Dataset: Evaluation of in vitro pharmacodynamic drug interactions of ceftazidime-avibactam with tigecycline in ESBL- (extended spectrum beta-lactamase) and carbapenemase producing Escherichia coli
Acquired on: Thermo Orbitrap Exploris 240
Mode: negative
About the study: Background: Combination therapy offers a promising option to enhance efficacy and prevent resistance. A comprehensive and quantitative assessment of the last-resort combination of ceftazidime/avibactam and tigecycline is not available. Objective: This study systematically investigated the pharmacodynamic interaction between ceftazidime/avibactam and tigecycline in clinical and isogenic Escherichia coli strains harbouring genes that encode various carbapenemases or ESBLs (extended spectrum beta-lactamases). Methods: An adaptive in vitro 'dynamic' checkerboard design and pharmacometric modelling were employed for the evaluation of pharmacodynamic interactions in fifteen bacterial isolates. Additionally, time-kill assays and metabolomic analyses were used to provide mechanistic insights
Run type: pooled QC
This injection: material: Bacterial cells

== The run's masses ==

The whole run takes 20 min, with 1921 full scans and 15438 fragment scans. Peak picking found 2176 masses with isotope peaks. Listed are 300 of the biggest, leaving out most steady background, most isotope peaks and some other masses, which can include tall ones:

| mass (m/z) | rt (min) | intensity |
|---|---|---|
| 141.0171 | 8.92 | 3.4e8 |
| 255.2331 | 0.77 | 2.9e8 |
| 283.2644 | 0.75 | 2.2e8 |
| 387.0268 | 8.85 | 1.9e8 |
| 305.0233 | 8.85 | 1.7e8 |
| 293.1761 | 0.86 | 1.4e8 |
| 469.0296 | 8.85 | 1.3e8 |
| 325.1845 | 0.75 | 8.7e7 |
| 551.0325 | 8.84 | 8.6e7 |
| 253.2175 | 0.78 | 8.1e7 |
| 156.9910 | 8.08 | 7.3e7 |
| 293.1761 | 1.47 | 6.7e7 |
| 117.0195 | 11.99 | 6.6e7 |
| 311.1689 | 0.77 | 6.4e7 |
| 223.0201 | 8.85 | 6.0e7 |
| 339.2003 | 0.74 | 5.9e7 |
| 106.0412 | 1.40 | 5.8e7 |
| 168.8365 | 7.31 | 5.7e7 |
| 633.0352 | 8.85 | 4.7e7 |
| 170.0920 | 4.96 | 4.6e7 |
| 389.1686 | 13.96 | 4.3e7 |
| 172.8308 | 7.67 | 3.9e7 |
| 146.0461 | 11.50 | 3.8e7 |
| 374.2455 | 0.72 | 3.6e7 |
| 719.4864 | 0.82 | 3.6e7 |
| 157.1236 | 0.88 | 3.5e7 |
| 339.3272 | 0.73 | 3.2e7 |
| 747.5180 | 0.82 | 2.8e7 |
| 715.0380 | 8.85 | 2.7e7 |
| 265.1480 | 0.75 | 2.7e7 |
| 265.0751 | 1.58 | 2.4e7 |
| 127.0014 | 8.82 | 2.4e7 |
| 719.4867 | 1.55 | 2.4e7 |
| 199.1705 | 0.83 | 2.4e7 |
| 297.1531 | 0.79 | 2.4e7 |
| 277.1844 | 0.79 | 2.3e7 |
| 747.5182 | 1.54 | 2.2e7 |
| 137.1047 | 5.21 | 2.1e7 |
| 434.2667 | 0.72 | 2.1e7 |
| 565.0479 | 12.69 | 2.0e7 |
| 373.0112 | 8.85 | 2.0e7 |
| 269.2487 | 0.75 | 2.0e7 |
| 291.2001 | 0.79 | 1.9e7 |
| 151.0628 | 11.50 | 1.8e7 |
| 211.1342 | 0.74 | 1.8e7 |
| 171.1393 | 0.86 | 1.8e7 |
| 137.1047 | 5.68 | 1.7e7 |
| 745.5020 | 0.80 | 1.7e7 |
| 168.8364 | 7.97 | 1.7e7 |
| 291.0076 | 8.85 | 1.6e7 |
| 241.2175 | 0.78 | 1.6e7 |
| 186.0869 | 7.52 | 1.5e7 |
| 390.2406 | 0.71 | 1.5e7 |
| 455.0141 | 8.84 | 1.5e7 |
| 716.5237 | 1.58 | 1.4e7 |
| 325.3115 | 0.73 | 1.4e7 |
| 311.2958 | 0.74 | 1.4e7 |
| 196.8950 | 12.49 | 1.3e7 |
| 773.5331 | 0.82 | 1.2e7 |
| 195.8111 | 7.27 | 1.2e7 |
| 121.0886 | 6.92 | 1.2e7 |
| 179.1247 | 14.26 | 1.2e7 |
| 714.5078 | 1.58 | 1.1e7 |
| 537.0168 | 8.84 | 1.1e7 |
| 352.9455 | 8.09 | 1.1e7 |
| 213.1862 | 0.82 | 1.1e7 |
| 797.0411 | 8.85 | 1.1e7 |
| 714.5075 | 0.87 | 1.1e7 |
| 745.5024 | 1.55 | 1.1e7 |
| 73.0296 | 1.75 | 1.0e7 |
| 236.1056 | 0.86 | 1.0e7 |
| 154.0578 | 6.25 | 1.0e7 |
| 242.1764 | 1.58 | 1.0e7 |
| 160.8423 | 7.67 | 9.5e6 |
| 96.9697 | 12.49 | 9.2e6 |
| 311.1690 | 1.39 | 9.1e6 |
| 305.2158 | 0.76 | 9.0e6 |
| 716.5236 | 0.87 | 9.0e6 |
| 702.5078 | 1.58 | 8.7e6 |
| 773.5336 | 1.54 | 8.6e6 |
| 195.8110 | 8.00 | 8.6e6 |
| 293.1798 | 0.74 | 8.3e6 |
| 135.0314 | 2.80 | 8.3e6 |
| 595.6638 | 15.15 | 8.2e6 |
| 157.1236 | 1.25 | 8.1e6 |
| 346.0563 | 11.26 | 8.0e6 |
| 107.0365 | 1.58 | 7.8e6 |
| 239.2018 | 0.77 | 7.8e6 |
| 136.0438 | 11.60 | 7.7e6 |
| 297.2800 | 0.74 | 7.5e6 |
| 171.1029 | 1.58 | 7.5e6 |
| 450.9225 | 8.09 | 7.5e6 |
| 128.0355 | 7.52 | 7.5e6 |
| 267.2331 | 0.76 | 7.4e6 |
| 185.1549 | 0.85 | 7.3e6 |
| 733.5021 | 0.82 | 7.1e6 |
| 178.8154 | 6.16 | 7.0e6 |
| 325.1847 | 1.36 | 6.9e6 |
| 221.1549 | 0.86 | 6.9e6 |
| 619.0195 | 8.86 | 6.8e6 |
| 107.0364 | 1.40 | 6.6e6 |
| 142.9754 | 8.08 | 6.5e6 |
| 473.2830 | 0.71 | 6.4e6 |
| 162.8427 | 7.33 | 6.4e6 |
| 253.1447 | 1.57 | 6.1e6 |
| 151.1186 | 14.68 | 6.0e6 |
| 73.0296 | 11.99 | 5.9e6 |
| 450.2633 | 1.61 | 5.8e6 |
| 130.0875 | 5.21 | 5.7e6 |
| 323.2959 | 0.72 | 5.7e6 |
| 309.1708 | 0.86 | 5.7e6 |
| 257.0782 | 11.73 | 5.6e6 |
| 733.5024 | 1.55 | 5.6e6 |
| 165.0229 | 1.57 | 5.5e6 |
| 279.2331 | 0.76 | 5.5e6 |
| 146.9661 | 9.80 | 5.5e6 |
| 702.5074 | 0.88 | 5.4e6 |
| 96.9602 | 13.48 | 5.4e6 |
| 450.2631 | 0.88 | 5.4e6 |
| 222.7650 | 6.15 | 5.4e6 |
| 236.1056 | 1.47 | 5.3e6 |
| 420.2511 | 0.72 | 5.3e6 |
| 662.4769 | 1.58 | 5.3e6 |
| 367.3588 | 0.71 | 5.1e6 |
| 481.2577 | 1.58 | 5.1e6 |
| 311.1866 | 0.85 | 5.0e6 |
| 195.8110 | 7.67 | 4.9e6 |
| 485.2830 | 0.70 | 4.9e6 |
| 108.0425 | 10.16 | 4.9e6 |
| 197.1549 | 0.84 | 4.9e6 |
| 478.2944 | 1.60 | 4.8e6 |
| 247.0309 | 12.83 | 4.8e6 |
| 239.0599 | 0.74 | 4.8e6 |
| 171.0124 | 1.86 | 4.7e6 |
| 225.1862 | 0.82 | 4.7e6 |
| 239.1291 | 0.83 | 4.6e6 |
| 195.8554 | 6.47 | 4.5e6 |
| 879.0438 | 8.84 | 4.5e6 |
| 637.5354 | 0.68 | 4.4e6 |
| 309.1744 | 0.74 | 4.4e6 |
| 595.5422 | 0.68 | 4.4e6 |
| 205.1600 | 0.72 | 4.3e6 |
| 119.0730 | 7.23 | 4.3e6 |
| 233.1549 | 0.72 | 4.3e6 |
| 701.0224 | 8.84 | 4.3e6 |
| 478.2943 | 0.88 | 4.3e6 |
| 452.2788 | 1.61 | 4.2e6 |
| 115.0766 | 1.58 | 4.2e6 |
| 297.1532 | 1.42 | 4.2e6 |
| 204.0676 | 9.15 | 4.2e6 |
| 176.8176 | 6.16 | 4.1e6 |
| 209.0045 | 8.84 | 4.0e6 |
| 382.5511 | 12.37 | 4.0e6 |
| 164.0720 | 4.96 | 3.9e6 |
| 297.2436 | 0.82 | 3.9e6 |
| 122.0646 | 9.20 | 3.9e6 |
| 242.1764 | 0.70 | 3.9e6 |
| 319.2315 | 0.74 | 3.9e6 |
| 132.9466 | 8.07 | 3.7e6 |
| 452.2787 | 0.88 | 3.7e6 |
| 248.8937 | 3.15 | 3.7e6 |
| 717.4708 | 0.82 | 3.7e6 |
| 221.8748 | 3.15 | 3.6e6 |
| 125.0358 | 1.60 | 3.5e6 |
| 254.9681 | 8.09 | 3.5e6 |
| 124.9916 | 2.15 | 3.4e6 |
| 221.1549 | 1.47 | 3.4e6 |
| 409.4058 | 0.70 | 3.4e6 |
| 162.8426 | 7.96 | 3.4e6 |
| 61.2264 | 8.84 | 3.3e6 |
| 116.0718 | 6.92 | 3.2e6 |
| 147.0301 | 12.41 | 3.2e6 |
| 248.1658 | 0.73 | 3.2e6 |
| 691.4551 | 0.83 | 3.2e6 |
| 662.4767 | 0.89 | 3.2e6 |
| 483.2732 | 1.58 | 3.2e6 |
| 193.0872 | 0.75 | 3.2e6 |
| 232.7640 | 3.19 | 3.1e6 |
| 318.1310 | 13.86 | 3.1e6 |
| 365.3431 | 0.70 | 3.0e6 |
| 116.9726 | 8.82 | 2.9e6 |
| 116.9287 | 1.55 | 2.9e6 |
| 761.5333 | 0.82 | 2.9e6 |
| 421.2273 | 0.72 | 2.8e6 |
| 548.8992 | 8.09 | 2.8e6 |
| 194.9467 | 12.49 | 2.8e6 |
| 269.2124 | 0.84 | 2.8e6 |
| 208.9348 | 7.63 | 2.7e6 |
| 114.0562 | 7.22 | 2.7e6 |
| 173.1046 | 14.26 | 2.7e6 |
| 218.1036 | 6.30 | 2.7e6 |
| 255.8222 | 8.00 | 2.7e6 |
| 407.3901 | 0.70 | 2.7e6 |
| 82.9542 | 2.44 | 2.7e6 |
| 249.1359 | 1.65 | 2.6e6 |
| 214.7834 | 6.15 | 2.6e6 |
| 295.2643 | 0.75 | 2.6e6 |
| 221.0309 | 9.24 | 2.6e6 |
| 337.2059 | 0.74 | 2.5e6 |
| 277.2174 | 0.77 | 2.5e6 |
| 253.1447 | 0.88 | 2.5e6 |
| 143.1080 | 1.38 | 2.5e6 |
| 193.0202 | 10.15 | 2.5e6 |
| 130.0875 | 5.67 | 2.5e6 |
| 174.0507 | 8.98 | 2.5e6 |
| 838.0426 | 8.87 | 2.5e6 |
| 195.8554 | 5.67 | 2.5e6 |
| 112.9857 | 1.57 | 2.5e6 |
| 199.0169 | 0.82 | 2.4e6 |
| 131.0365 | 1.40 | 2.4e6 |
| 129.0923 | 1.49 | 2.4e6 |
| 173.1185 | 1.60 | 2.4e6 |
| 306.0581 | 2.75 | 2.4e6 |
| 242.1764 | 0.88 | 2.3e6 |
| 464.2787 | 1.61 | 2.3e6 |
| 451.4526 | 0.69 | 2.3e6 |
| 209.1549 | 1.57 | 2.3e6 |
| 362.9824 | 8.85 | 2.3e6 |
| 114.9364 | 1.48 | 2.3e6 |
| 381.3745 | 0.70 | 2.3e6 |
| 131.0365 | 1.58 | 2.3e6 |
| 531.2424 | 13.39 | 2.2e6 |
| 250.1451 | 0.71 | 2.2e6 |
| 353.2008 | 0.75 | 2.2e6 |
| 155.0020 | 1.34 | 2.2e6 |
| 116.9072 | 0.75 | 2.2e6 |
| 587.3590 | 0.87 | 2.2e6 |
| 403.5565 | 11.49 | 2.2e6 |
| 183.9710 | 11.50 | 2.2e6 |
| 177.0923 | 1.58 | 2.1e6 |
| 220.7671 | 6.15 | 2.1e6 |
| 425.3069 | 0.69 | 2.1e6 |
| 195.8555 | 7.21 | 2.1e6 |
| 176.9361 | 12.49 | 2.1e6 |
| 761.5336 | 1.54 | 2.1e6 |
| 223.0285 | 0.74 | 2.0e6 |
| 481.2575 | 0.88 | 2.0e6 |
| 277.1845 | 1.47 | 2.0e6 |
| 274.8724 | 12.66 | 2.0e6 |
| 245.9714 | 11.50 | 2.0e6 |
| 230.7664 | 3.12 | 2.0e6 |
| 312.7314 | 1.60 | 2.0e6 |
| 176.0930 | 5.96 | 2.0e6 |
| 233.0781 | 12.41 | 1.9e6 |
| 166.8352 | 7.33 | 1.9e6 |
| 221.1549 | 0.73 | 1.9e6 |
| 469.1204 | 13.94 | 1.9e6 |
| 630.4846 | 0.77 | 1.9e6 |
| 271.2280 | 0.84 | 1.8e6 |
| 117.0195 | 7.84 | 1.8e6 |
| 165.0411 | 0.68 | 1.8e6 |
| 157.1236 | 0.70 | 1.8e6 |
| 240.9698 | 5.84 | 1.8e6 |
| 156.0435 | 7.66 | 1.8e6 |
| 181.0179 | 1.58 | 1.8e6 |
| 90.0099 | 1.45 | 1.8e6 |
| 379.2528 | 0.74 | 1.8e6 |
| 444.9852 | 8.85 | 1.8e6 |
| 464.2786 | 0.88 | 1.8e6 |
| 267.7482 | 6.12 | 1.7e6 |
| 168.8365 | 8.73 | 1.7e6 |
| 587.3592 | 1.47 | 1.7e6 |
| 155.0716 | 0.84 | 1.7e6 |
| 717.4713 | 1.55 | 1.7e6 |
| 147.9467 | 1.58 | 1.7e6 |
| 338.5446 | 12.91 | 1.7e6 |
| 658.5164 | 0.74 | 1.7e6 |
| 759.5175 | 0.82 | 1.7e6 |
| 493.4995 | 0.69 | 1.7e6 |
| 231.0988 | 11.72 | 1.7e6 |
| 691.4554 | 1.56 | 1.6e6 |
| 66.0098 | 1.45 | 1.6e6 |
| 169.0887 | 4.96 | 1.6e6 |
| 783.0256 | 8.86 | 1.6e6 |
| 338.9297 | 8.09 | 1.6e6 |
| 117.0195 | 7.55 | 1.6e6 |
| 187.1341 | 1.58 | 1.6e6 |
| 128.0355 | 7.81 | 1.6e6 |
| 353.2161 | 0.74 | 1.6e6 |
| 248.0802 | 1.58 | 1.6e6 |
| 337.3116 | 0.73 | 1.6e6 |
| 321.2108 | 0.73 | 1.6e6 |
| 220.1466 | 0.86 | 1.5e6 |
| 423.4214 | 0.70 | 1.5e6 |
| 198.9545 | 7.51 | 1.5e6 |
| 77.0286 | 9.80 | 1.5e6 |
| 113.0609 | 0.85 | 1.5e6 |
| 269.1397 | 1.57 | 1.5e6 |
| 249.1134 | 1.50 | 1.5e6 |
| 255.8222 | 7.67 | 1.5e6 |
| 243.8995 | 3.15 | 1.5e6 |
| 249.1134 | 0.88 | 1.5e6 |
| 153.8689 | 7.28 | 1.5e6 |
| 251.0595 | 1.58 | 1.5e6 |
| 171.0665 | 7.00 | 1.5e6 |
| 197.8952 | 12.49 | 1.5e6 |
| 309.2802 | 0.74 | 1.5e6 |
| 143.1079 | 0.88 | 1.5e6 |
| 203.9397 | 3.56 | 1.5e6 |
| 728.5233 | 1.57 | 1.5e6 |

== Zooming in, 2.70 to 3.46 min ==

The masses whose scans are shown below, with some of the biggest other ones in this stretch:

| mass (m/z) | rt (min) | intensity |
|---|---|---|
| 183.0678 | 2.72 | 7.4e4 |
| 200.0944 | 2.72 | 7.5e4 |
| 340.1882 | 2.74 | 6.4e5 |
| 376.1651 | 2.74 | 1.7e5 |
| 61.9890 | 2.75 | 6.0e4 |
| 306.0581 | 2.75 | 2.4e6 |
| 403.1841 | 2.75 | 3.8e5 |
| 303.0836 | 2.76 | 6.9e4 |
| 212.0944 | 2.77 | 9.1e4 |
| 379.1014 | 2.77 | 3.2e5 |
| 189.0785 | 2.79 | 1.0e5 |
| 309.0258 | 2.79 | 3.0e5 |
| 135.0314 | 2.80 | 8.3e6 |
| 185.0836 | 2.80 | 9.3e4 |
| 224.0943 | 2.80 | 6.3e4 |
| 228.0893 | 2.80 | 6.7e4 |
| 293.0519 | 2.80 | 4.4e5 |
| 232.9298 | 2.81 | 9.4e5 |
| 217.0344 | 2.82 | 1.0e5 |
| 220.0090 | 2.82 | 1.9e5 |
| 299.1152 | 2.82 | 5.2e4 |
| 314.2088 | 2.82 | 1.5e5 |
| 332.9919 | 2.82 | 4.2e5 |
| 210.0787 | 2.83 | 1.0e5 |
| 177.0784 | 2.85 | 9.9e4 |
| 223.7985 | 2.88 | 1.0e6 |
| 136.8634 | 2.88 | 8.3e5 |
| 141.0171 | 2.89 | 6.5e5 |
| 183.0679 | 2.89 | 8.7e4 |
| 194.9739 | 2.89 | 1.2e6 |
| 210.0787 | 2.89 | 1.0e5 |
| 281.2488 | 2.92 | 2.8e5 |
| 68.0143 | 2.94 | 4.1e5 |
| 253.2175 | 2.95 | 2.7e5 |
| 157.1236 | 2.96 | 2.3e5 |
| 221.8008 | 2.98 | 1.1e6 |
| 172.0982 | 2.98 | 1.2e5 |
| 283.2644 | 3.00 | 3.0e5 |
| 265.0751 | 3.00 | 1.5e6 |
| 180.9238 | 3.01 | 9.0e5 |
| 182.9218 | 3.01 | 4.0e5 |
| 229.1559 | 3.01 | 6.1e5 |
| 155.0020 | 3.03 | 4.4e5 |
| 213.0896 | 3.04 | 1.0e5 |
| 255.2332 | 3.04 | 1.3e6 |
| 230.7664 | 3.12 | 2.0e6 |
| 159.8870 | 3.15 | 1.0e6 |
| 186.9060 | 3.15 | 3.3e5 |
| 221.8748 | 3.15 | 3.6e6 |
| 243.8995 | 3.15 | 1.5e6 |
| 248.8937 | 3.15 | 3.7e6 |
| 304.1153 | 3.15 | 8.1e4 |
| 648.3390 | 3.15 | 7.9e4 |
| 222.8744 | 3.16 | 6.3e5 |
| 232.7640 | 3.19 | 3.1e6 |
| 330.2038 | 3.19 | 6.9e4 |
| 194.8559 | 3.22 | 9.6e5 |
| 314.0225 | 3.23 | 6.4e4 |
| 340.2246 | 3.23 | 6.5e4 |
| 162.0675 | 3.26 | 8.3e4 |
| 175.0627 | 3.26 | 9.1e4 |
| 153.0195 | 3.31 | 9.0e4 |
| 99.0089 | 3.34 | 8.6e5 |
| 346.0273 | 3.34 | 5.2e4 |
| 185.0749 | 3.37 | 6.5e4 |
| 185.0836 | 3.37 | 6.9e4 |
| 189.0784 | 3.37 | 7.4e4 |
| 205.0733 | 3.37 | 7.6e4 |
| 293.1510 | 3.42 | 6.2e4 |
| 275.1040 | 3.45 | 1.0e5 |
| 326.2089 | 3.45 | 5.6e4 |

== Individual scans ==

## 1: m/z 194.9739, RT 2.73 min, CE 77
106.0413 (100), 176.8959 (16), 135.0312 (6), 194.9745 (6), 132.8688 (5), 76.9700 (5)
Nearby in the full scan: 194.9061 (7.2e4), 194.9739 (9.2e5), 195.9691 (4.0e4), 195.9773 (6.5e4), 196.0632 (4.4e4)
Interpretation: Reads as inorganic or metal-containing ion. A better scan would help confirm this. (p = 0.78)

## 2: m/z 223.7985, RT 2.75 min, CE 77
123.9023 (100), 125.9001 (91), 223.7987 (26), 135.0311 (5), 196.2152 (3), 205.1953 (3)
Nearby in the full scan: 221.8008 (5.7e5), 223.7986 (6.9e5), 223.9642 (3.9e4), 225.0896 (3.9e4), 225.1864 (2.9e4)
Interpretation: Reads as inorganic or metal-containing ion. A better scan would help confirm this. (p = 0.78)

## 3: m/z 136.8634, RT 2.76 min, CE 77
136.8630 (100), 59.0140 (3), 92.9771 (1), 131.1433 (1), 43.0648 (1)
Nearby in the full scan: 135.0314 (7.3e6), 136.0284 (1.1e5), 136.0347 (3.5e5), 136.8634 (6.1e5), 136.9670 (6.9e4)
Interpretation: Reads as inorganic or metal-containing ion. A better scan would help confirm this. (p = 0.78)

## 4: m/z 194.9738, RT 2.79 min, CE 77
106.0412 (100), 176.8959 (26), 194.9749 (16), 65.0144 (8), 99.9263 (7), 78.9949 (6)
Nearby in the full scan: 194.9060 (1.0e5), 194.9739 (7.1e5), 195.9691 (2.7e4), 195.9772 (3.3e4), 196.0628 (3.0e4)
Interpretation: Reads as inorganic or metal-containing ion. A better scan would help confirm this. (p = 0.78)

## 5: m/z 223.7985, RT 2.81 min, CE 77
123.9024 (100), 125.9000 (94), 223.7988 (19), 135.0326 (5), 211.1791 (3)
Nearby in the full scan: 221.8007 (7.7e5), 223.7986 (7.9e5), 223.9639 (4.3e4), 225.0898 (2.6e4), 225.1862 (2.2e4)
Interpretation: Reads as inorganic or metal-containing ion. A better scan would help confirm this. (p = 0.78)

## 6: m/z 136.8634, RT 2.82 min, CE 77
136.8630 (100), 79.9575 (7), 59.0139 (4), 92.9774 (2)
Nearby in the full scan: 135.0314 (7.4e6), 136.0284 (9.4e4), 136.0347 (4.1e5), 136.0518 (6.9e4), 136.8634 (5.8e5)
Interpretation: Reads as inorganic or metal-containing ion. A better scan would help confirm this. (p = 0.78)

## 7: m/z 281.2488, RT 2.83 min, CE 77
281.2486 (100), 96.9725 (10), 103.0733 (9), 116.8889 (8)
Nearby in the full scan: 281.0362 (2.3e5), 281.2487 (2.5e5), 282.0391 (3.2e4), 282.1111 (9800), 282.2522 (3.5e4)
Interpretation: The ion is C18H33O2-. Possibly formed in the source.

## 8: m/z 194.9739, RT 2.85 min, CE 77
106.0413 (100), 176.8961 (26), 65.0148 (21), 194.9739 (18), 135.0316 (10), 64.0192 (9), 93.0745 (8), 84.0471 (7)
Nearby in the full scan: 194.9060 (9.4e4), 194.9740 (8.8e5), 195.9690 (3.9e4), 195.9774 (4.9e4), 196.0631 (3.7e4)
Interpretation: Reads as inorganic or metal-containing ion. A better scan would help confirm this. (p = 0.78)

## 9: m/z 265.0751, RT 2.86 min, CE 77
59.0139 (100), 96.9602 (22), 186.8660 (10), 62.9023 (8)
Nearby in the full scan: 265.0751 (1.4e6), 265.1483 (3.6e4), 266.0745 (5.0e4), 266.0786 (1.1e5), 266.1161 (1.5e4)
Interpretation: Best ion formula, uncertain: C10H17O6S-. (p = 0.81).
Fragment ions:
- m/z 96.9602 HO4S-
- m/z 59.0139 C2H3O2-

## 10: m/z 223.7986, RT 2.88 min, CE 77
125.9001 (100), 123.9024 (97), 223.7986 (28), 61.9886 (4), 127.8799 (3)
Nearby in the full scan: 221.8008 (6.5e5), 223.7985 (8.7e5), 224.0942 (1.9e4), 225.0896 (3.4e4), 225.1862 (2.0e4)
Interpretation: Reads as inorganic or metal-containing ion. (p = 0.80)

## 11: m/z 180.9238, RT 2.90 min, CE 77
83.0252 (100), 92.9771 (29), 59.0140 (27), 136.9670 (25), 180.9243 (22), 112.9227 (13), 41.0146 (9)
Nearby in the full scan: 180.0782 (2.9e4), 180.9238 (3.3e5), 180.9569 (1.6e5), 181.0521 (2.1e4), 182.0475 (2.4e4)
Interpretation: No annotation.

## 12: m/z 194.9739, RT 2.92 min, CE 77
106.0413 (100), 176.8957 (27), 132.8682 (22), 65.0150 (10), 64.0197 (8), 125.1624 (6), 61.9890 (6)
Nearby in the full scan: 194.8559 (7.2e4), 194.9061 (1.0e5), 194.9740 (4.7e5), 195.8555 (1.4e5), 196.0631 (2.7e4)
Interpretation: Reads as inorganic or metal-containing ion. A better scan would help confirm this. (p = 0.78)

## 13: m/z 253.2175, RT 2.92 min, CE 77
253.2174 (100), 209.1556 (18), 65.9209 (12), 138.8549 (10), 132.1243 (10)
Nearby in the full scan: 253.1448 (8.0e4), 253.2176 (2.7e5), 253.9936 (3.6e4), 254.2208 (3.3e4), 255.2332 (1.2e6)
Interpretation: The ion is C16H29O2-. Possibly formed in the source.

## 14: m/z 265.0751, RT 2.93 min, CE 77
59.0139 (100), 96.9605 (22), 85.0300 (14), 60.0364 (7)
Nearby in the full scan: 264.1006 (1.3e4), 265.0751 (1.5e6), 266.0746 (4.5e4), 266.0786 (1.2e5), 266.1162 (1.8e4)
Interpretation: Likely formula C10H18O6S ([M-H]-, ion C10H17O6S-). A better scan would help confirm this. (p = 0.73).
Fragment ions:
- m/z 96.9605 HO4S-
- m/z 85.0300 C4H5O2-
- m/z 59.0139 C2H3O2-

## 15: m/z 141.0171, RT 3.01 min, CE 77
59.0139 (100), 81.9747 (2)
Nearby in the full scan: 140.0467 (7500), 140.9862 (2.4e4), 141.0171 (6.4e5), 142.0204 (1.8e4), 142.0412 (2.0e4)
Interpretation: Best ion formula, uncertain: C4H6NaO4-. Another ion of the same compound would help confirm this. (p = 0.79).
Fragment ions:
- m/z 59.0139 C2H3O2- (C2H3NaO2 lost)

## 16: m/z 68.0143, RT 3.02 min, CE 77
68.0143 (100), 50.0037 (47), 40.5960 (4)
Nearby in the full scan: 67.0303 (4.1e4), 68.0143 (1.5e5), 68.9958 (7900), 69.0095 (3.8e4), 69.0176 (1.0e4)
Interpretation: Likely formula C3H3NO ([M-H]-, ion C3H2NO-). A better scan would help confirm this. (p = 0.84).
Fragment ions:
- m/z 68.0143 C3H2NO- (precursor)
- m/z 50.0037 C3N- (H2O lost)

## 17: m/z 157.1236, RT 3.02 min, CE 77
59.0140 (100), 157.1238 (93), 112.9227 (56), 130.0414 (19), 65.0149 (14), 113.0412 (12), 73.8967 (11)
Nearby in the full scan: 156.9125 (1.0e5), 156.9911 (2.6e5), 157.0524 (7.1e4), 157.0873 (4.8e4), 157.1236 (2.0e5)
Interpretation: Likely formula C9H18O2 ([M-H]-, ion C9H17O2-). The spectrum may be mixed.

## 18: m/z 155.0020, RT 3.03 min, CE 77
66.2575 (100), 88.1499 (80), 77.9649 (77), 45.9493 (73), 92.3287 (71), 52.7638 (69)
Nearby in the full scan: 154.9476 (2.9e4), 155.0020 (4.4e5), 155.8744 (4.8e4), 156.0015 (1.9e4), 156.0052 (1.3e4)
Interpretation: Best ion formula, uncertain: C3H7O5S-. Another ion of the same compound would help confirm this. Some main peaks are unassigned, so the spectrum may be mixed.

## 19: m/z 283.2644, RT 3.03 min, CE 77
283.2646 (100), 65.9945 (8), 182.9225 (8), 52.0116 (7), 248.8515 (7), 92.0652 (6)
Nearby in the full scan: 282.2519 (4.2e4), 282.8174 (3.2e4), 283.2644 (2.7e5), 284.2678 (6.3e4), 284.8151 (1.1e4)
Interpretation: Best ion formula, uncertain: C18H35O2-.

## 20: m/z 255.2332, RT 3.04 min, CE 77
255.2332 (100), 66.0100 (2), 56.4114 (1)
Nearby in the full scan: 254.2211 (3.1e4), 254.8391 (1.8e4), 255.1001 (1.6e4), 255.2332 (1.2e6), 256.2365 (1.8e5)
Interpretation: The ion is C16H31O2-. A better scan would help confirm this.

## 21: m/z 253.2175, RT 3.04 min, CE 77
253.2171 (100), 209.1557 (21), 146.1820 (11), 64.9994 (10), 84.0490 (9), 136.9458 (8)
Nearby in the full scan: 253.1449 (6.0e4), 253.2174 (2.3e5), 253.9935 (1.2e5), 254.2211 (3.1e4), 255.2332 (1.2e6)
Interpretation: The ion is C16H29O2-. Possibly formed in the source.

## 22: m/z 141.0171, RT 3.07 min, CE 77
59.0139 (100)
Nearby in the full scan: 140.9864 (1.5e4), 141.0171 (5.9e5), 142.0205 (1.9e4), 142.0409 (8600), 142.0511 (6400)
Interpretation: Best ion formula, uncertain: C4H6NaO4-. Another ion of the same compound would help confirm this. (p = 0.88).
Fragment ions:
- m/z 59.0139 C2H3O2- (C2H3NaO2 lost)

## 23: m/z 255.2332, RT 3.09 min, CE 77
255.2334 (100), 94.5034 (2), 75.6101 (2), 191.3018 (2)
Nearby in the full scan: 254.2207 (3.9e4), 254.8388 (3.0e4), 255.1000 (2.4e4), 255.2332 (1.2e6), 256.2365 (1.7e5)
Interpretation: The ion is C16H31O2-. A better scan would help confirm this.

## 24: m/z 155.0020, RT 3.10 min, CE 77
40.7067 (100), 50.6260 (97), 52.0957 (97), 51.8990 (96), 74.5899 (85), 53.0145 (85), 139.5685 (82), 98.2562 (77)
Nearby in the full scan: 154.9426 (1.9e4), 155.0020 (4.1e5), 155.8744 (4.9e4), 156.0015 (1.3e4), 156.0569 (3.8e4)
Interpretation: Best ion formula, uncertain: C3H7O5S-. A better scan would help confirm this. Some main peaks are unassigned, so the spectrum may be mixed.

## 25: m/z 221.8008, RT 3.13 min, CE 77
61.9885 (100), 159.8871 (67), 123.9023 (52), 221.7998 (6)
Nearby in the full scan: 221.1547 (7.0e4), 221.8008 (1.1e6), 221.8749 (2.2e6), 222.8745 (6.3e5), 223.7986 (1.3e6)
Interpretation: Reads as inorganic or metal-containing ion. (p = 0.65) The spectrum may be mixed.

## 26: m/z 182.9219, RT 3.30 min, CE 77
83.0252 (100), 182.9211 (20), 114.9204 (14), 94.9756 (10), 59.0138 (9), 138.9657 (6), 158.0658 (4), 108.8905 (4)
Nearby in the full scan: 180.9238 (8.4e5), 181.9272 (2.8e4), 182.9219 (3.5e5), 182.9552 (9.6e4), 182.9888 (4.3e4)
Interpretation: Unassigned.

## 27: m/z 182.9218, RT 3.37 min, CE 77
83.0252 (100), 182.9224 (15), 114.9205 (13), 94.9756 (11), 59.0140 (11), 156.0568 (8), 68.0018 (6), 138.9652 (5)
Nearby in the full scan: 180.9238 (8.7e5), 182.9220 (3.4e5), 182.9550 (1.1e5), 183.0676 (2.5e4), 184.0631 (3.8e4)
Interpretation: No confident match or formula.

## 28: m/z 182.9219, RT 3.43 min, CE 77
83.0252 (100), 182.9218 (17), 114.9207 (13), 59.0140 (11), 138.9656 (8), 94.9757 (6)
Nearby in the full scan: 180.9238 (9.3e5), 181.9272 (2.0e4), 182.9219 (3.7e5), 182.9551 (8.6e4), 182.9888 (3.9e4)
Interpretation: No annotation.

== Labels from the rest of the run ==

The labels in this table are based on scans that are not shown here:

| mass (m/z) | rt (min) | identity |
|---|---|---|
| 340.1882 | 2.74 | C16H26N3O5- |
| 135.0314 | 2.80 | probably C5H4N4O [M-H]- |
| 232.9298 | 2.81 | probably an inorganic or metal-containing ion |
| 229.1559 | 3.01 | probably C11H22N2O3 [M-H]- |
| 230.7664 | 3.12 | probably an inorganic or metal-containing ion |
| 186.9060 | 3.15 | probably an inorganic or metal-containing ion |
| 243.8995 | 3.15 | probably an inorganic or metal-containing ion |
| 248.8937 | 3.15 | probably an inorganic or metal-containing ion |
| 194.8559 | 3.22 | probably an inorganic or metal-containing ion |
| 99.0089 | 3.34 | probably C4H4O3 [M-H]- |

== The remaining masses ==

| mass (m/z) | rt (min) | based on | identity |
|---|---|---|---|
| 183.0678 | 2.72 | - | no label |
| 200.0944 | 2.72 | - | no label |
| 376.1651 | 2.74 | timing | probably [M+Cl]- of the molecule that gives 340.1882 (C16H27N3O5) |
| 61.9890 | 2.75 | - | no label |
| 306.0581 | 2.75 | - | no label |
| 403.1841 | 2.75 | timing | probably [M+NO3]- of the molecule that gives 340.1882 (C16H27N3O5) |
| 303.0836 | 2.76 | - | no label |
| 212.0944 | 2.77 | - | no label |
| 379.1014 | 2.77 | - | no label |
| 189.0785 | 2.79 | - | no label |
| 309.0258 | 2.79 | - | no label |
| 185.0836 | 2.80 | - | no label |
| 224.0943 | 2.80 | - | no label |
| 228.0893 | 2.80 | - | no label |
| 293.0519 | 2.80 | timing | probably [2M+Na-2H]- of the molecule that gives 135.0314 (C5H4N4O) |
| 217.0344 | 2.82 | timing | probably [M-H+CH3COONa]- of the molecule that gives 135.0314 (C5H4N4O) |
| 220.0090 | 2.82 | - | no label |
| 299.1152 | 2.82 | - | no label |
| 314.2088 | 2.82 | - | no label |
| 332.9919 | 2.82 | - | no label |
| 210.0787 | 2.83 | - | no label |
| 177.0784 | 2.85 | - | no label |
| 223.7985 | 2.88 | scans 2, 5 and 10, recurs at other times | probably an inorganic or metal-containing ion (perhaps background, or a peak's tail) |
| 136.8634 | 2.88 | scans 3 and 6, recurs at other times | probably an inorganic or metal-containing ion (perhaps background, or a peak's tail) |
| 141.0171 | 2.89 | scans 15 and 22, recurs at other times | tentatively C4H6NaO4- (perhaps background, or a peak's tail) |
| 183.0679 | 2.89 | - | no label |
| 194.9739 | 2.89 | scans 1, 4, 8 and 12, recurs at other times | probably an inorganic or metal-containing ion (perhaps background, or a peak's tail) |
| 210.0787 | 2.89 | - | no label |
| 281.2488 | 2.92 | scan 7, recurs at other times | probably C18H33O2- (perhaps background, or a peak's tail) |
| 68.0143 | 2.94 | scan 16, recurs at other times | probably C3H3NO [M-H]- (perhaps background, or a peak's tail) |
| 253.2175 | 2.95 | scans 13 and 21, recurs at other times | probably C16H29O2- (perhaps background, or a peak's tail) |
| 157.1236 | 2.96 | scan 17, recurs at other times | probably C9H18O2 [M-H]- (the spectrum may be mixed) (perhaps background, or a peak's tail) |
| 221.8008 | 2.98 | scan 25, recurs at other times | probably an inorganic or metal-containing ion (perhaps background, or a peak's tail) |
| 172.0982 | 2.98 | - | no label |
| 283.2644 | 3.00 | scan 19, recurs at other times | tentatively C18H35O2- (perhaps background, or a peak's tail) |
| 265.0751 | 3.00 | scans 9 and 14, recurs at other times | probably C10H18O6S [M-H]- (perhaps background, or a peak's tail) |
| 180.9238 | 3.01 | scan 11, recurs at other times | no label (perhaps background, or a peak's tail) |
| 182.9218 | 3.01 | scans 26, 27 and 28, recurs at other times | no label (perhaps background, or a peak's tail) |
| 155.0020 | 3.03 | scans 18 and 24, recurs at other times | tentatively C3H7O5S- (the spectrum may be mixed) (perhaps background, or a peak's tail) |
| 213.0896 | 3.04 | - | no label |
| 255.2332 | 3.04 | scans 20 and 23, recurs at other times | probably C16H31O2- (perhaps background, or a peak's tail) |
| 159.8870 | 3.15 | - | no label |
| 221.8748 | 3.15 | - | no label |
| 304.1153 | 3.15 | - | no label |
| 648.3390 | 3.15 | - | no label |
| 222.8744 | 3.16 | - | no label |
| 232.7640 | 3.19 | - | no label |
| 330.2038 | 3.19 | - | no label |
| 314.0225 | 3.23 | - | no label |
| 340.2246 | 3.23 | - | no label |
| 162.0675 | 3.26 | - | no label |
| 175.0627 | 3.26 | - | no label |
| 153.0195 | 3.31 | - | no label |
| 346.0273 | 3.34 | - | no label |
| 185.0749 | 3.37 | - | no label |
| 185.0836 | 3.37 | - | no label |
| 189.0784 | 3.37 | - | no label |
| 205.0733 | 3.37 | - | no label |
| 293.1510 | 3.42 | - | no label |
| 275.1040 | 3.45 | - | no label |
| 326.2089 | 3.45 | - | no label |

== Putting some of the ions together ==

- At 2.74 min, 3 masses probably come from one molecule, C16H27N3O5: 340.1882 [M-H]-, 376.1651 [M+Cl]- and 403.1841 [M+NO3]-.
- At 2.80 min, 3 masses probably come from one molecule, C5H4N4O: 135.0314 [M-H]-, 217.0344 [M-H+CH3COONa]- and 293.0519 [2M+Na-2H]-.